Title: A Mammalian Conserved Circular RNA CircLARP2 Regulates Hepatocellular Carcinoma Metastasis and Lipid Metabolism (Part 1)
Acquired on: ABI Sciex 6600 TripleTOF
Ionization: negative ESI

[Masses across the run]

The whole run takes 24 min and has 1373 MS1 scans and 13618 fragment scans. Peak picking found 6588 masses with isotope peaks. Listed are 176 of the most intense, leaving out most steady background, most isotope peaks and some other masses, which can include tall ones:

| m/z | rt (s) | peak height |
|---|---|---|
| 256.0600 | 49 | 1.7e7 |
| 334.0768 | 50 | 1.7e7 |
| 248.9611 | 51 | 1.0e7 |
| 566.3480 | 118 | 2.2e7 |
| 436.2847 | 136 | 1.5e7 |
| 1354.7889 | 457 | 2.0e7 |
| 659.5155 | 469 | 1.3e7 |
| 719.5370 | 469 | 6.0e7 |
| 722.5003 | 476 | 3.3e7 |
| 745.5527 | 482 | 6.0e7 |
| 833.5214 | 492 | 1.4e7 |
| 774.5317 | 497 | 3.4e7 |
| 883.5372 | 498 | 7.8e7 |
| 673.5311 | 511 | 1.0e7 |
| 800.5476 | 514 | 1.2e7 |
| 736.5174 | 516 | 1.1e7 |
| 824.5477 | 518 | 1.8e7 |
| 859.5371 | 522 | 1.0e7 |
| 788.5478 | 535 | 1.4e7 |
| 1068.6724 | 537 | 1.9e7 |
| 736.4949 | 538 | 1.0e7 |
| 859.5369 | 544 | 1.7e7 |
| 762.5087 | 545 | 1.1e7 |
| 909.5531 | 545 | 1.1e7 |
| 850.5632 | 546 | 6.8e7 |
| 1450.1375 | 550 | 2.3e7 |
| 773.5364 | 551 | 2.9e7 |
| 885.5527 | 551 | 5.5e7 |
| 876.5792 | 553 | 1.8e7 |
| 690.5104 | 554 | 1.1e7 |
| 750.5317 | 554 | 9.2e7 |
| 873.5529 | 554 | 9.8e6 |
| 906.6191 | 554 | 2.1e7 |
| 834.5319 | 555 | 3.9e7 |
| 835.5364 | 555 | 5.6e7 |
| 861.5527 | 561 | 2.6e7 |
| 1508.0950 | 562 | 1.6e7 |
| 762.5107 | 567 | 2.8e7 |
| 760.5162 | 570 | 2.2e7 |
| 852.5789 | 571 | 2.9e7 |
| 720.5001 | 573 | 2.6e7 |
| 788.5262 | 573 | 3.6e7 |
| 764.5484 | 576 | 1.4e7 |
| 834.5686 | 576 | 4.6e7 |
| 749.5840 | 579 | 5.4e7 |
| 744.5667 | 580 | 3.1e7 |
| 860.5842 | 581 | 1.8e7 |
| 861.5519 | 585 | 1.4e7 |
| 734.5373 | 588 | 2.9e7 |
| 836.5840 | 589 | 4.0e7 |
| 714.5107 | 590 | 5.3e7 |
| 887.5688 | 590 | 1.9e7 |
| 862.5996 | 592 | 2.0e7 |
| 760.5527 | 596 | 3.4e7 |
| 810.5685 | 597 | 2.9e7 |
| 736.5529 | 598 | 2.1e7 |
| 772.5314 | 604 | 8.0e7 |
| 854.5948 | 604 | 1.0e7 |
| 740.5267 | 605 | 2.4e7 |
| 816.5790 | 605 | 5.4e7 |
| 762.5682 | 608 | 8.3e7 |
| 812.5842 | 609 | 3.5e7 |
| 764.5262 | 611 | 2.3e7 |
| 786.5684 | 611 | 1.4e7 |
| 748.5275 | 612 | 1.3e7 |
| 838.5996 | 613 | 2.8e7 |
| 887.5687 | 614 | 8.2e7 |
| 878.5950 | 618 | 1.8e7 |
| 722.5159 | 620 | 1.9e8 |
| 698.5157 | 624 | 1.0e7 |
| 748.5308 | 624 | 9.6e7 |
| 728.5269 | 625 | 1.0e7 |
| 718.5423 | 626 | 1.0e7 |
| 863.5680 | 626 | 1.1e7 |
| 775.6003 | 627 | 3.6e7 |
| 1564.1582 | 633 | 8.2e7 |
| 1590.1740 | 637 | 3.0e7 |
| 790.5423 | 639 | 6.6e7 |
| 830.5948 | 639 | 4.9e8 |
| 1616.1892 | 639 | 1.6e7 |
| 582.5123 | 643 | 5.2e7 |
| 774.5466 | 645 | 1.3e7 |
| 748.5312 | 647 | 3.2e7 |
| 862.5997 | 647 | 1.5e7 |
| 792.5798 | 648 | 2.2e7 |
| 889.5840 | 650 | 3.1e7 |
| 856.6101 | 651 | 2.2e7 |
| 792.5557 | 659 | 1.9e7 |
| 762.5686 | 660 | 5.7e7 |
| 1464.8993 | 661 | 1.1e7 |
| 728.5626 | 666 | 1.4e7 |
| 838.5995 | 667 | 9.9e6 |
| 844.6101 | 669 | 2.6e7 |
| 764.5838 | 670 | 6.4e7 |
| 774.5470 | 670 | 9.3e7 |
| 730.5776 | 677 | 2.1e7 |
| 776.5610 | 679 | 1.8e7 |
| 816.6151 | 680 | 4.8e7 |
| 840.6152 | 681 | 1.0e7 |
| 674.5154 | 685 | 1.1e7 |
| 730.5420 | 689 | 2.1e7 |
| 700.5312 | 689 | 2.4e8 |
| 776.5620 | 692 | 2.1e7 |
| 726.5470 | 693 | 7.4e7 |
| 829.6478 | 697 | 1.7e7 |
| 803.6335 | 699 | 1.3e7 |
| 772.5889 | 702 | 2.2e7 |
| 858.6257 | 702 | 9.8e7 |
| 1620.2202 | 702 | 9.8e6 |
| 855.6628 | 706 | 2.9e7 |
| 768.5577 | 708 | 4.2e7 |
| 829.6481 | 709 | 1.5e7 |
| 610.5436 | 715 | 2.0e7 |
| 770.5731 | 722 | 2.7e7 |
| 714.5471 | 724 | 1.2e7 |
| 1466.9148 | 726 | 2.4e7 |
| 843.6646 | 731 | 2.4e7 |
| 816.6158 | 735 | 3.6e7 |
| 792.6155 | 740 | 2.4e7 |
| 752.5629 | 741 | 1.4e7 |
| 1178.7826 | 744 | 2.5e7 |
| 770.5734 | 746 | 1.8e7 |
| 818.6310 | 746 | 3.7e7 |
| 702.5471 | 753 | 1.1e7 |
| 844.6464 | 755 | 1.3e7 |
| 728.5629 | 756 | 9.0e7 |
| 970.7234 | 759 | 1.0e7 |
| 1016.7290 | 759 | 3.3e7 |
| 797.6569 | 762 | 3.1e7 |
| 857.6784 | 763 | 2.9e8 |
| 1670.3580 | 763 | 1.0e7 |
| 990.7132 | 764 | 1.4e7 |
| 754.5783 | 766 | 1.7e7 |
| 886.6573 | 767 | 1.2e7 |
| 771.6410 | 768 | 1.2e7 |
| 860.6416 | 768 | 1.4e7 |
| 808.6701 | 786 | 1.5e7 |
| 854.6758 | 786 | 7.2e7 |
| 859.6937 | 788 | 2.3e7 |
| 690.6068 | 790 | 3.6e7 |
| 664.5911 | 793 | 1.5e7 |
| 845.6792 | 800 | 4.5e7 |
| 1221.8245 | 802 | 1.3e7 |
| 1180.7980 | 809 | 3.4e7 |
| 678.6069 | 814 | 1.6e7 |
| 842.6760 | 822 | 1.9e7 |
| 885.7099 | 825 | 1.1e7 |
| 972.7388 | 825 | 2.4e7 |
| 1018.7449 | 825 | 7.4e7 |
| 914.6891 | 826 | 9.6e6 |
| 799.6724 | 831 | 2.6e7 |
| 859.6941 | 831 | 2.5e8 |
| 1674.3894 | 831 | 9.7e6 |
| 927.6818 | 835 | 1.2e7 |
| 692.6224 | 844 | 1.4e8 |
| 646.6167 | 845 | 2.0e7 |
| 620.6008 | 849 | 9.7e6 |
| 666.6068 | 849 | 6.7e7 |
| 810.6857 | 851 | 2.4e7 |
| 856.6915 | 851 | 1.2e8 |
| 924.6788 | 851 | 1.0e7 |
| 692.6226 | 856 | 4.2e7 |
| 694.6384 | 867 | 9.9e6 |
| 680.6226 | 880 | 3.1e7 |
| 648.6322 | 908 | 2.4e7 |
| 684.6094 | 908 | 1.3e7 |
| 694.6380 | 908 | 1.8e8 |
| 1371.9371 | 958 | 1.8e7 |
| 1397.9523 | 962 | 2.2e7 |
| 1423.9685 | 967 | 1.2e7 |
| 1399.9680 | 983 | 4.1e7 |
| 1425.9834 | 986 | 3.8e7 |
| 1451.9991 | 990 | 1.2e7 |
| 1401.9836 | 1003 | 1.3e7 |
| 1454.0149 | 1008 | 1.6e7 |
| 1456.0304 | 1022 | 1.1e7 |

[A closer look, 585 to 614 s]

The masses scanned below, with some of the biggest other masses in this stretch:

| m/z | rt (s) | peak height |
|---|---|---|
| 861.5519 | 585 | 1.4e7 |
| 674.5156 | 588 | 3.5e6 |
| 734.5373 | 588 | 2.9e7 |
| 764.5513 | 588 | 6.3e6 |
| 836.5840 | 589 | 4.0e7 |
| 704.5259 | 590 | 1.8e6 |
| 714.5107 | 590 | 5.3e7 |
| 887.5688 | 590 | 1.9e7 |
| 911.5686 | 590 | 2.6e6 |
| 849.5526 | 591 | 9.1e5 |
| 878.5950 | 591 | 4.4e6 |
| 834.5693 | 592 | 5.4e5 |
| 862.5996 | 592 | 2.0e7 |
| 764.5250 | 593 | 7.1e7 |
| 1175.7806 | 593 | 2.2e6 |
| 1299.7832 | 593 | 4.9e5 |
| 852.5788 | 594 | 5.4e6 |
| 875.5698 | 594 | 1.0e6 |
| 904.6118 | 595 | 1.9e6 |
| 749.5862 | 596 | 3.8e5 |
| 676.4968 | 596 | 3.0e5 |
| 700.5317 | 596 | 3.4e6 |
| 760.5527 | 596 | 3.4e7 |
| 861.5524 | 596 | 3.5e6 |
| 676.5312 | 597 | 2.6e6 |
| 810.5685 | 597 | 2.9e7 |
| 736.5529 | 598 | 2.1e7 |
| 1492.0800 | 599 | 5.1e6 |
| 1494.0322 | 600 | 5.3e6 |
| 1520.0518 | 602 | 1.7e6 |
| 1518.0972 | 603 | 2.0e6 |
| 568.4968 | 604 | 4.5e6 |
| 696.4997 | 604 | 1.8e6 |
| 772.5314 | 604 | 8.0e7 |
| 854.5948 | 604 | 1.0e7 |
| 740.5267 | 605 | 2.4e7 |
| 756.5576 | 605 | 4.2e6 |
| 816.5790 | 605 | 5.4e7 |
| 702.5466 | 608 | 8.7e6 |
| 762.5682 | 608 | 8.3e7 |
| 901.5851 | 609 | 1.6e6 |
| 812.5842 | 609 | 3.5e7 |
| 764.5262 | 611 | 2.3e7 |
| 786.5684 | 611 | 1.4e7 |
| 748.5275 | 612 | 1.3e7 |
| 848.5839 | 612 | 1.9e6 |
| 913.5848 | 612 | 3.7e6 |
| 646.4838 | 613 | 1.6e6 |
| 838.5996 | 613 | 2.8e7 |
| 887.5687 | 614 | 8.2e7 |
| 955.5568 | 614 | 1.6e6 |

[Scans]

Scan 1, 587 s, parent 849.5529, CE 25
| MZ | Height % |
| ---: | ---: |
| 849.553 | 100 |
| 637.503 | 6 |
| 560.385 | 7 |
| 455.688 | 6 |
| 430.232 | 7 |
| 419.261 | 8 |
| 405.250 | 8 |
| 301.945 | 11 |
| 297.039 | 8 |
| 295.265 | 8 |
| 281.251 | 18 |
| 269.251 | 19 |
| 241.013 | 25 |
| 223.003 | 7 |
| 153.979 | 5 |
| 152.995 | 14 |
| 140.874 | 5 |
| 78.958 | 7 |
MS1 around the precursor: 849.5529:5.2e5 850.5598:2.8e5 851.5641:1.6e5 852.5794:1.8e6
Level 3: PI 17:0_18:1 | C44H83O13P | [M-H]-.
Assigned peaks: 241.013 C6H10O8P- | 295.265 C19H35O2- | 297.039 C9H14O9P- | 405.250 C20H37O8- | 419.261 C28H35O3- | 430.232 C32H30O-• | 849.553 C44H82O13P- precursor

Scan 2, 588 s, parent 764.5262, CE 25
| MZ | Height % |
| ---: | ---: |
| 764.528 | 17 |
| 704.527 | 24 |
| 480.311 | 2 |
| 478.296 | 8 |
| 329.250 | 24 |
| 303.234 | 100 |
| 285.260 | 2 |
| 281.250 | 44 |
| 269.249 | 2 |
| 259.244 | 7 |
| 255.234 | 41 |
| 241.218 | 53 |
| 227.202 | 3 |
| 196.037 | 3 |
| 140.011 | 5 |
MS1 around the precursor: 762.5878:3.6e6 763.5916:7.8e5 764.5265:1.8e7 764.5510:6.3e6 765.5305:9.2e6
phosphatidylethanolamine; PE 38:5; C43H76NO8P; [M-H]-.
Assigned peaks: 140.011 C2H7NO4P- | 241.218 C15H29O2- | 255.234 C16H31O2- | 259.244 C19H31- | 281.250 C18H33O2- | 303.234 C20H31O2- | 329.250 C22H33O2- | 478.296 C23H45NO7P- | 764.528 C43H75NO8P- precursor

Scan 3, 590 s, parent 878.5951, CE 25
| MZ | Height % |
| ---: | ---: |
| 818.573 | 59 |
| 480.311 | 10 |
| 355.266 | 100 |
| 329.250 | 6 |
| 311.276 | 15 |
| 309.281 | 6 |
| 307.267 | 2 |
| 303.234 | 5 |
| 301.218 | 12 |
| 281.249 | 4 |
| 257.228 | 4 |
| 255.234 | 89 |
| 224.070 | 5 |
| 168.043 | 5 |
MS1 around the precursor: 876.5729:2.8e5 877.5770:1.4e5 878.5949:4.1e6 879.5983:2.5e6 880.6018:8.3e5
phosphatidylcholine; PC 16:0_24:6; C48H84NO8P; [M+HCOO]-.
Assigned peaks: 168.043 C4H11NO4P- | 224.070 C7H15NO5P- | 255.234 C16H31O2- | 257.228 C19H29- | 281.249 C18H33O2- | 301.218 C20H29O2- | 303.234 C20H31O2- | 309.281 C20H37O2- | 311.276 C23H35- | 329.250 C22H33O2- | 355.266 C24H35O2- | 480.311 C23H47NO7P- | 818.573 C47H81NO8P- loss of C2H4O2

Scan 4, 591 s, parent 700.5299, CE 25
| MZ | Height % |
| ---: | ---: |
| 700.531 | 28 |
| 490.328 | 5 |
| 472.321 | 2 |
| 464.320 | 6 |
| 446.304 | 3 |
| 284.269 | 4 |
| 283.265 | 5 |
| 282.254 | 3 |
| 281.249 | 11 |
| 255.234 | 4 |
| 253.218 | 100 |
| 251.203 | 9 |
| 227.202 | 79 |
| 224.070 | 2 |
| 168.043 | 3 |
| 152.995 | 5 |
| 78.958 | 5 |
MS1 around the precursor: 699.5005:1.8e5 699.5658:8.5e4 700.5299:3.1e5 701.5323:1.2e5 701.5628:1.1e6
C39H75NO7P-; most likely C39H76NO7P as [M-H]-. No structure assigned. Likely class: Glycerophospholipids.
Assigned peaks: 227.202 C14H27O2- | 251.203 C16H27O2- | 253.218 C16H29O2- | 255.234 C16H31O2- | 281.249 C18H33O2- | 283.265 C18H35O2- | 700.531 C39H75NO7P- precursor

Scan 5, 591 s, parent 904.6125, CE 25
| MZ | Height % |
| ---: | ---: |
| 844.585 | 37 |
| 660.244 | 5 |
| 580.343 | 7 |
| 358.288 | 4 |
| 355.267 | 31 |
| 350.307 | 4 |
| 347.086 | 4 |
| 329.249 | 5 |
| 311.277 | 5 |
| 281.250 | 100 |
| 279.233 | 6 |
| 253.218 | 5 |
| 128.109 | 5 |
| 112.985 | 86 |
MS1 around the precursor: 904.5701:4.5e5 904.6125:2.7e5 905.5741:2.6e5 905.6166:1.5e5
C51H87NO10P-; most likely C50H86NO8P as [M+HCOO]-. No structure assigned. Likely class: Glycerophospholipids.
Assigned peaks: 128.109 C7H14NO- | 253.218 C16H29O2- | 279.233 C18H31O2- | 281.250 C18H33O2- | 329.249 C22H33O2- | 347.086 C21H16O3P- | 580.343 C31H51NO7P-

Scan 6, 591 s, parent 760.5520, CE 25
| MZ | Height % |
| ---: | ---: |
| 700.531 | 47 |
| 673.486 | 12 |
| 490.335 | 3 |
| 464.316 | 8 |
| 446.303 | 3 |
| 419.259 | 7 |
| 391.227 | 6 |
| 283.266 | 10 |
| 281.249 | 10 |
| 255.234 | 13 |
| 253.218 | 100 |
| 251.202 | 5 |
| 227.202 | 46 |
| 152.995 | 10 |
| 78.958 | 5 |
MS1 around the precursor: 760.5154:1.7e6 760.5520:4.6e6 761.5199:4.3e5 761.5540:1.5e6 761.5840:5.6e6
C41H79NO9P-; most likely C40H78NO7P as [M+HCOO]-. No structure assigned. Likely class: Glycerophospholipids.
Assigned peaks: 78.958 O3P- | 152.995 C3H6O5P- | 227.202 C14H27O2- | 251.202 C16H27O2- | 253.218 C16H29O2- | 255.234 C16H31O2- | 281.249 C18H33O2- | 283.266 C18H35O2- | 391.227 C19H36O6P- | 419.259 C21H40O6P- | 464.316 C23H47NO6P- | 673.486 C40H68NO5P-• | 700.531 C39H75NO7P- loss of C2H4O2

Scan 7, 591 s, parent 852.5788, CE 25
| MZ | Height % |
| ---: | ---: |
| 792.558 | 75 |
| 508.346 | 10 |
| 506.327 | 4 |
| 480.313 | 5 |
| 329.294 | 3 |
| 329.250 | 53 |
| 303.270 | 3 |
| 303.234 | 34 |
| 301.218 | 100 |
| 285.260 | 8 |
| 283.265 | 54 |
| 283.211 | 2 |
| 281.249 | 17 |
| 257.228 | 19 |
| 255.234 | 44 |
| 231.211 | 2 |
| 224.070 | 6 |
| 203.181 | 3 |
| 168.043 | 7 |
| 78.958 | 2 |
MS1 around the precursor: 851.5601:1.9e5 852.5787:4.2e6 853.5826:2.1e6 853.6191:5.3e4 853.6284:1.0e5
Fragments are those of a phosphatidylcholine. Mass fits PC 38:5, C46H82NO8P, as [M+HCOO]-.
Assigned peaks: 168.043 C4H11NO4P- | 224.070 C7H15NO5P- | 255.234 C16H31O2- | 257.228 C19H29- | 281.249 C18H33O2- | 283.265 C18H35O2- | 285.260 C21H33- | 301.218 C20H29O2- | 303.234 C20H31O2- | 329.250 C22H33O2- | 506.327 C25H49NO7P- | 792.558 C45H79NO8P- loss of C2H4O2

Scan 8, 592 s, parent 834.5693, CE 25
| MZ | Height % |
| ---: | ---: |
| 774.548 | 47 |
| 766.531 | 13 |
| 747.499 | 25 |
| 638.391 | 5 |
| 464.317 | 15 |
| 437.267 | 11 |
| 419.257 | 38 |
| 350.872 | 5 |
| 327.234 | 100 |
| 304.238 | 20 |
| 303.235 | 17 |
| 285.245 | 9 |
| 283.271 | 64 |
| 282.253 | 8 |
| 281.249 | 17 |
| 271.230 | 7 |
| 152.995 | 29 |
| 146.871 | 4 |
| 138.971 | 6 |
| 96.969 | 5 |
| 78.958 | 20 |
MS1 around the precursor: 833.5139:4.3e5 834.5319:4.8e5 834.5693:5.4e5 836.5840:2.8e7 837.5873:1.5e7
The ion is C47H81NO9P-. Likely class: Glycerophospholipids.
Assigned peaks: 96.969 H2O4P- | 271.230 C16H31O3- | 281.249 C18H33O2- | 303.235 C20H31O2- | 327.234 C22H31O2- | 419.257 C21H40O6P- | 464.317 C23H47NO6P- | 747.499 C43H72O8P- loss of C4H9NO | 774.548 C45H77NO7P- loss of C2H4O2

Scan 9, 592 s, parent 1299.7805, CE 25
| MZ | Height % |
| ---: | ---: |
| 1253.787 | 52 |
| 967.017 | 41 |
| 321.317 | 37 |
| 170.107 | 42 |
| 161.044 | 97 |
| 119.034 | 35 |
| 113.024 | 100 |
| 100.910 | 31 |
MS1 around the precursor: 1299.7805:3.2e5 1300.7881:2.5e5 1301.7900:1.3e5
Ion formula probably C63H115N2O25-. A better scan would help confirm this.

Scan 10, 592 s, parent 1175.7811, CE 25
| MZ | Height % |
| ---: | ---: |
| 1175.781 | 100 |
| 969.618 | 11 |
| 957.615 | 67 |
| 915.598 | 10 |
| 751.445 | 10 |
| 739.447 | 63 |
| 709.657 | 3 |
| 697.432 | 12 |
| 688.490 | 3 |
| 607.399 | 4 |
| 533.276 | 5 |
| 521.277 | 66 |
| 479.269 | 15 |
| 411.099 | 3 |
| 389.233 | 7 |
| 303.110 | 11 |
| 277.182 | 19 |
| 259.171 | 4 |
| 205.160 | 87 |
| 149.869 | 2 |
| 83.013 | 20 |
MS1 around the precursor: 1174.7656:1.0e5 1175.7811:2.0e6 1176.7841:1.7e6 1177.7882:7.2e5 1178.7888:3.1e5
Formula C73H108O12, ion [M-H]-. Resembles Antioxidant 1010 (CC(C)(C)c1cc(CCC(=O)OCC(COC(=O)CCc2cc(C(C)(C)C)c(O)c(C(C)(C)C)c2)(COC(=O)CCc2cc(C(C)(C)C)c(O)c(C(C)(C)C)c2)COC(=O)CCc2cc(C(C)(C)C)c(O)c(C(C)(C)C)c2)cc(C(C)(C)C)c1O) but not peak for peak; possibly an isomer. (Organic acids and derivatives / Carboxylic acids and derivatives).
Assigned peaks: 205.160 C14H21O- | 277.182 C17H25O3- | 389.233 C23H33O5- | 751.445 C44H63O10- | 957.615 C58H85O11- | 1175.781 C73H107O12- precursor

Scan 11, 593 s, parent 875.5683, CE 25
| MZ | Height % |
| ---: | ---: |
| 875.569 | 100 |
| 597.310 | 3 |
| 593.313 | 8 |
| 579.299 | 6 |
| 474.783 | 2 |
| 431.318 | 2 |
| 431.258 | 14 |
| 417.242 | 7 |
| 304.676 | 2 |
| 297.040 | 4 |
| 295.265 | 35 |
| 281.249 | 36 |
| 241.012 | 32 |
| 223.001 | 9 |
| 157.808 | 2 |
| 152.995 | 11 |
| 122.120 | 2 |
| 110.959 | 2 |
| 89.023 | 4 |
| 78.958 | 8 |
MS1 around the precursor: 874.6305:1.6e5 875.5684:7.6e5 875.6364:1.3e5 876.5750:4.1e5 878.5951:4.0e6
phosphatidylinositol; PI 18:1_19:1; C46H85O13P; [M-H]-.
Assigned peaks: 223.001 C6H8O7P- | 241.012 C6H10O8P- | 281.249 C18H33O2- | 295.265 C19H35O2- | 417.242 C21H38O6P- | 431.258 C22H40O6P- | 431.318 C27H43O4- | 593.313 C28H50O11P- | 875.569 C46H84O13P- precursor

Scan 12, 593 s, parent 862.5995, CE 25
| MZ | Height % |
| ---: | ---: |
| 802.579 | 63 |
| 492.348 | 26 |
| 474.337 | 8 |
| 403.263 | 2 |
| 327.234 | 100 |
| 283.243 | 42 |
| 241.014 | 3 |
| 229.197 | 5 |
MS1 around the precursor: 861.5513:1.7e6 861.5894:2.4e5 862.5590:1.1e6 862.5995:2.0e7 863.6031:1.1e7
C49H85NO9P-; most likely C48H84NO7P as [M+HCOO]-. No structure assigned. Likely class: Glycerophospholipids.
Assigned peaks: 229.197 C17H25- | 283.243 C21H31- | 327.234 C22H31O2- | 474.337 C25H49NO5P- | 492.348 C25H51NO6P- | 802.579 C47H81NO7P- loss of C2H4O2

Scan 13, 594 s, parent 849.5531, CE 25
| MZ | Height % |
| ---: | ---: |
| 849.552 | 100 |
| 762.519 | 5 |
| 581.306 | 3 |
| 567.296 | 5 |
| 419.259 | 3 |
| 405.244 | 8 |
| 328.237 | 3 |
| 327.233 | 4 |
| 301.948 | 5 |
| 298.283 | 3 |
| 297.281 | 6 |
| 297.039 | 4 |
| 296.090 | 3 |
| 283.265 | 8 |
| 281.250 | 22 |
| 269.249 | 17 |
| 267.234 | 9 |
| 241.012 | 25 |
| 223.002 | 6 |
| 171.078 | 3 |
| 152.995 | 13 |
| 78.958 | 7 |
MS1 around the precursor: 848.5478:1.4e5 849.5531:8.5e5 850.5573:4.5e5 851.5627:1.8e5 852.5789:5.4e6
Fragments are those of a phosphatidylinositol. Mass fits PI 35:1, C44H83O13P, as [M-H]-.
Assigned peaks: 152.995 C3H6O5P- | 223.002 C6H8O7P- | 241.012 C6H10O8P- | 267.234 C17H31O2- | 269.249 C17H33O2- | 281.250 C18H33O2- | 283.265 C18H35O2- | 296.090 C14H16O7-• | 297.039 C9H14O9P- | 297.281 C19H37O2- | 405.244 C27H33O3- | 419.259 C28H35O3- | 567.296 C26H48O11P- | 849.552 C44H82O13P- precursor

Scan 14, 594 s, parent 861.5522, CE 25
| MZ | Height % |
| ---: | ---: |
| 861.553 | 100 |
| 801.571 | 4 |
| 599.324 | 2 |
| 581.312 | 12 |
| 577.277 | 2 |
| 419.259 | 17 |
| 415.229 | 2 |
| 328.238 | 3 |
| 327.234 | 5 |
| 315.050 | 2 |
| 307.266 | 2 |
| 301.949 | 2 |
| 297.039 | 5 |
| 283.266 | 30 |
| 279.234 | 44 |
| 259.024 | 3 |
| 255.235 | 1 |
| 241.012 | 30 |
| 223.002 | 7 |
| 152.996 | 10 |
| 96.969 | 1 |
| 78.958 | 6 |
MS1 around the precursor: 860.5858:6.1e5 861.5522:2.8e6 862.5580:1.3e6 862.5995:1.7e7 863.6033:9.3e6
Lipid: PI 18:0_18:2 (C45H83O13P, [M-H]-).
Assigned peaks: 152.996 C3H6O5P- | 223.002 C6H8O7P- | 241.012 C6H10O8P- | 259.024 C6H12O9P- | 279.234 C18H31O2- | 297.039 C9H14O9P- | 315.050 C9H16O10P- | 327.234 C22H31O2- | 415.229 C28H31O3- | 419.259 C21H40O6P- | 581.312 C27H50O11P- | 861.553 C45H82O13P- precursor

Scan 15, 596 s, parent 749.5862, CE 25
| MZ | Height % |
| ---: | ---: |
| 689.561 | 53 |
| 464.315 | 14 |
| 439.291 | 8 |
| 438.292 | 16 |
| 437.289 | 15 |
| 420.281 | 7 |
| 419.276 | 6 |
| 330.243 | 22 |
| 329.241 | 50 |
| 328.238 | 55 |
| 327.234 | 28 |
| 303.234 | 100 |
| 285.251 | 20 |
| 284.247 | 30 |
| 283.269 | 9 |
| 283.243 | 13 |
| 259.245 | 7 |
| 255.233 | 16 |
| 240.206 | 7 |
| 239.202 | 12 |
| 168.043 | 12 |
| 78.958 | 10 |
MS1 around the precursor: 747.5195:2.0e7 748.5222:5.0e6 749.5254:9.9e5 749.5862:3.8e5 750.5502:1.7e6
C40H82N2O8P-; most likely C39H81N2O6P as [M+HCOO]-. No structure assigned. Likely class: Sphingolipids. A better scan would help confirm this. The spectrum may be mixed.
Assigned peaks: 168.043 C4H11NO4P- | 239.202 C15H27O2- | 255.233 C16H31O2- | 259.245 C19H31- | 283.243 C21H31- | 303.234 C20H31O2- | 327.234 C22H31O2- | 464.315 C23H47NO6P- | 689.561 C38H78N2O6P- loss of C2H4O2

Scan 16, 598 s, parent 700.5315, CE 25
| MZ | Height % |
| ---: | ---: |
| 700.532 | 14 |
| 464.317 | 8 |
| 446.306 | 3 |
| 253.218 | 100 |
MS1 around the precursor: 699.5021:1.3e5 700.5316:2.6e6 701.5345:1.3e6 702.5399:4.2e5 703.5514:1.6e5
Comes out with scan 6, whose fragments include this mass, so it may be a piece broken off in the ion source. Without that clue: The ion is C39H75NO7P-. Likely class: Glycerophospholipids.
Assigned peaks: 253.218 C16H29O2- | 464.317 C23H47NO6P- | 700.532 C39H75NO7P- precursor

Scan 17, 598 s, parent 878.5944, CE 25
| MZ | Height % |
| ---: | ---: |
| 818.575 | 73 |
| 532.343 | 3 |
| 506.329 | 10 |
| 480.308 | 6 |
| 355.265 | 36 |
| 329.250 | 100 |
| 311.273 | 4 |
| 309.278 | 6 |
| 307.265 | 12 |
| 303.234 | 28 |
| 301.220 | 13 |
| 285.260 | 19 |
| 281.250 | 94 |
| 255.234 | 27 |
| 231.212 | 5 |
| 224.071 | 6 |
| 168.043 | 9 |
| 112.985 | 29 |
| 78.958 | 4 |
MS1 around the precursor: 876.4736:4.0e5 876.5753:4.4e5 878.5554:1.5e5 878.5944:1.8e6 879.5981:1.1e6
[M+HCOO]- of PC 18:1_22:5, C48H84NO8P (rule-based lipid annotation).
Assigned peaks: 168.043 C4H11NO4P- | 224.071 C7H15NO5P- | 231.212 C17H27- | 255.234 C16H31O2- | 281.250 C18H33O2- | 285.260 C21H33- | 303.234 C20H31O2- | 307.265 C20H35O2- | 329.250 C22H33O2- | 355.265 C24H35O2- | 818.575 C47H81NO8P- loss of C2H4O2

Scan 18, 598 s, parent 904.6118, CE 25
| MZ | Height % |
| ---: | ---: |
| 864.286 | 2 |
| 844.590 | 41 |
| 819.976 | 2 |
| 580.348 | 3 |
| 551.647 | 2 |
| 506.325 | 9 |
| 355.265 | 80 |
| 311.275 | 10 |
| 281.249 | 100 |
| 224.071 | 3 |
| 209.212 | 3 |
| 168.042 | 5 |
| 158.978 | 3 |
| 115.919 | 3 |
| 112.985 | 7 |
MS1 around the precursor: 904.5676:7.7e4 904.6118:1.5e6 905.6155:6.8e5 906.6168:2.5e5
PC 18:1_24:6, C50H86NO8P, [M+HCOO]-; phosphatidylcholine by its class-specific fragments.
Assigned peaks: 281.249 C18H33O2- | 311.275 C23H35- | 355.265 C24H35O2- | 844.590 C49H83NO8P- loss of C2H4O2

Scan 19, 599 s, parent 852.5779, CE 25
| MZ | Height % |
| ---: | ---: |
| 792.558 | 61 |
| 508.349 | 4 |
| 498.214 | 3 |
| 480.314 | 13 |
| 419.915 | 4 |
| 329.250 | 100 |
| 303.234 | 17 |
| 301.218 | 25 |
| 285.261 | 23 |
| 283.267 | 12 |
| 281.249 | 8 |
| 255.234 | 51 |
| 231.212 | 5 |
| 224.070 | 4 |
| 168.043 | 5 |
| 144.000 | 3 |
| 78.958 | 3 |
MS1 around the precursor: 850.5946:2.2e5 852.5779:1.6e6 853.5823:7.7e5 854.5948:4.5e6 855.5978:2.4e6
The fragments point to phosphatidylcholine: PC 16:0_22:5, C46H82NO8P, [M+HCOO]-.
Assigned peaks: 168.043 C4H11NO4P- | 231.212 C17H27- | 255.234 C16H31O2- | 281.249 C18H33O2- | 301.218 C20H29O2- | 303.234 C20H31O2- | 329.250 C22H33O2- | 792.558 C45H79NO8P- loss of C2H4O2

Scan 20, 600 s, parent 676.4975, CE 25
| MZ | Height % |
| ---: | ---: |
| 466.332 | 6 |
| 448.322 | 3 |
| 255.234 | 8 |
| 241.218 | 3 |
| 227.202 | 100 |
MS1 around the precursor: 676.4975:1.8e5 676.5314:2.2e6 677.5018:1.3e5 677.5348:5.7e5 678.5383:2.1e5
C36H71NO8P-; most likely C36H72NO8P as [M-H]-. No structure assigned. Likely class: Glycerophospholipids. The spectrum may be mixed.
Assigned peaks: 227.202 C14H27O2- | 255.234 C16H31O2- | 466.332 C23H49NO6P-

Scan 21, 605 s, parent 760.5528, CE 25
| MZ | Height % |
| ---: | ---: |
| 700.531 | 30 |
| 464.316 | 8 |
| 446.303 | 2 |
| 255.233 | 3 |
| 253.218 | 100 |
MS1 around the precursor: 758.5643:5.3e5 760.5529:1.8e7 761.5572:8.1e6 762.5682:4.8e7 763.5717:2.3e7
Tentatively the lipid PC O-32:2 (C40H78NO7P, [M+HCOO]-).
Assigned peaks: 253.218 C16H29O2- | 464.316 C23H47NO6P- | 700.531 C39H75NO7P- loss of C2H4O2

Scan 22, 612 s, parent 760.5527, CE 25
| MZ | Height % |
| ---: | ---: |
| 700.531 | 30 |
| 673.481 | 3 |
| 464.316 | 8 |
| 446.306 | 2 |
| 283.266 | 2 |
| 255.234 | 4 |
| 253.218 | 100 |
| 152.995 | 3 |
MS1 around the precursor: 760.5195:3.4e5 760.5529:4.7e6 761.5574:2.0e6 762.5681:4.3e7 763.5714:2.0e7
C41H79NO9P-; most likely C40H78NO7P as [M+HCOO]-. No structure assigned. Likely class: Glycerophospholipids.
Assigned peaks: 253.218 C16H29O2- | 255.234 C16H31O2- | 464.316 C23H47NO6P- | 700.531 C39H75NO7P- loss of C2H4O2

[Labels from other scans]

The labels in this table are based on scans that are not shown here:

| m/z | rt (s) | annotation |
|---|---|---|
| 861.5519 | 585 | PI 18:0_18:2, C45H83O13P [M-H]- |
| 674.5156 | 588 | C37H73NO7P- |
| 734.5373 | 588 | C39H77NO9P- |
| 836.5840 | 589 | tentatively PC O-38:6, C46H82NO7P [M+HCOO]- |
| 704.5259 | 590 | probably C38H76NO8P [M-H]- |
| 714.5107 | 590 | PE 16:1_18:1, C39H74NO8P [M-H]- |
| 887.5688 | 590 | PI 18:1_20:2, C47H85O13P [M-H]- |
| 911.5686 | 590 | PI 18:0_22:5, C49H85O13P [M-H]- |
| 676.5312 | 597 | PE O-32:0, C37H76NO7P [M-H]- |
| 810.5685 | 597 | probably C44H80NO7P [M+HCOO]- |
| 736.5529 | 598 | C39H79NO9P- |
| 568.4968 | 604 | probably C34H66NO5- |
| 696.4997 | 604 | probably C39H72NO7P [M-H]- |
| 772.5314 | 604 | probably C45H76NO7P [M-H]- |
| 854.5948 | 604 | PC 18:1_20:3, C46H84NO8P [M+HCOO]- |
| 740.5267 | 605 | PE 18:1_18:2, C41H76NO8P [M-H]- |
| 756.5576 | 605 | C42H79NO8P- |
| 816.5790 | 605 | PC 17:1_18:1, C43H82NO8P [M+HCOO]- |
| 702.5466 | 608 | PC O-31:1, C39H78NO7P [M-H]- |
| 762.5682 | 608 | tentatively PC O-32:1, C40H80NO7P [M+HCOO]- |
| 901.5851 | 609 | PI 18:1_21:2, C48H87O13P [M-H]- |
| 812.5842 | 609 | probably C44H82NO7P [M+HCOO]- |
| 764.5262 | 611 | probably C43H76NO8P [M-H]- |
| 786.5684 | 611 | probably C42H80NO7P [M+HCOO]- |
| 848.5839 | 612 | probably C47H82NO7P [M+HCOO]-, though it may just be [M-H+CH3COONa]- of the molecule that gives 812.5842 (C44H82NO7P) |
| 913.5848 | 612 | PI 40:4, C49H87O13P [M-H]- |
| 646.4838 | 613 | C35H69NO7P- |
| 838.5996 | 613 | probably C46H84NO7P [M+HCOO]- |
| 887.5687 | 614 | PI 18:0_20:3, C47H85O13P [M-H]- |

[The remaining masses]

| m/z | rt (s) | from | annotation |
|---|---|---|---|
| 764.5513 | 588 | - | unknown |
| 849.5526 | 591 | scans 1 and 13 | PI 17:0_18:1, C44H83O13P [M-H]- |
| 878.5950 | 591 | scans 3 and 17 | PC 16:0_24:6, C48H84NO8P [M+HCOO]- |
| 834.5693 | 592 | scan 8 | C47H81NO9P- |
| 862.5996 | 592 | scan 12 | probably C48H84NO7P [M+HCOO]- |
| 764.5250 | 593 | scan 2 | PE 38:5, C43H76NO8P [M-H]- |
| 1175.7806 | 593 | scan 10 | tentatively Antioxidant 1010 or an isomer, C73H108O12 [M-H]-, usually a lab contaminant |
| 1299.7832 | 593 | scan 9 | tentatively C63H115N2O25- |
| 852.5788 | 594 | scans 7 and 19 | PC 38:5, C46H82NO8P [M+HCOO]- |
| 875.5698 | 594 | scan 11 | PI 18:1_19:1, C46H85O13P [M-H]- |
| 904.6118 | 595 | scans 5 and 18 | PC 18:1_24:6, C50H86NO8P [M+HCOO]- |
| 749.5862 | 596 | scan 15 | probably C39H81N2O6P [M+HCOO]- (the spectrum may be mixed) |
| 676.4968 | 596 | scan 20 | probably C36H72NO8P [M-H]- (the spectrum may be mixed) |
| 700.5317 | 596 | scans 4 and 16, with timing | C39H75NO7P-, probably an in-source fragment of the molecule that gives 760.5527 (tentatively PC O-32:2) |
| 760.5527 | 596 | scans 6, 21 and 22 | tentatively PC O-32:2, C40H78NO7P [M+HCOO]- |
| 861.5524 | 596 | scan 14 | PI 18:0_18:2, C45H83O13P [M-H]- |
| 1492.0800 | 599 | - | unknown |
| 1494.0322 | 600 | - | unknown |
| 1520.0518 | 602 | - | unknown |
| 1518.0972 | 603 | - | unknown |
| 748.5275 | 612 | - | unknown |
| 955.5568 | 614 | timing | probably [M-H+HCOONa]- of the molecule that gives 887.5687 (PI 18:0_20:3) |

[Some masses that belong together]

- At 596 s, 2 masses probably come from one molecule, tentatively PC O-32:2 (C40H78NO7P): 760.5527 [M+HCOO]- and 700.5317 fragment.
- At 614 s, 2 masses probably come from one molecule, PI 18:0_20:3 (C47H85O13P): 887.5687 [M-H]- and 955.5568 [M-H+HCOONa]-.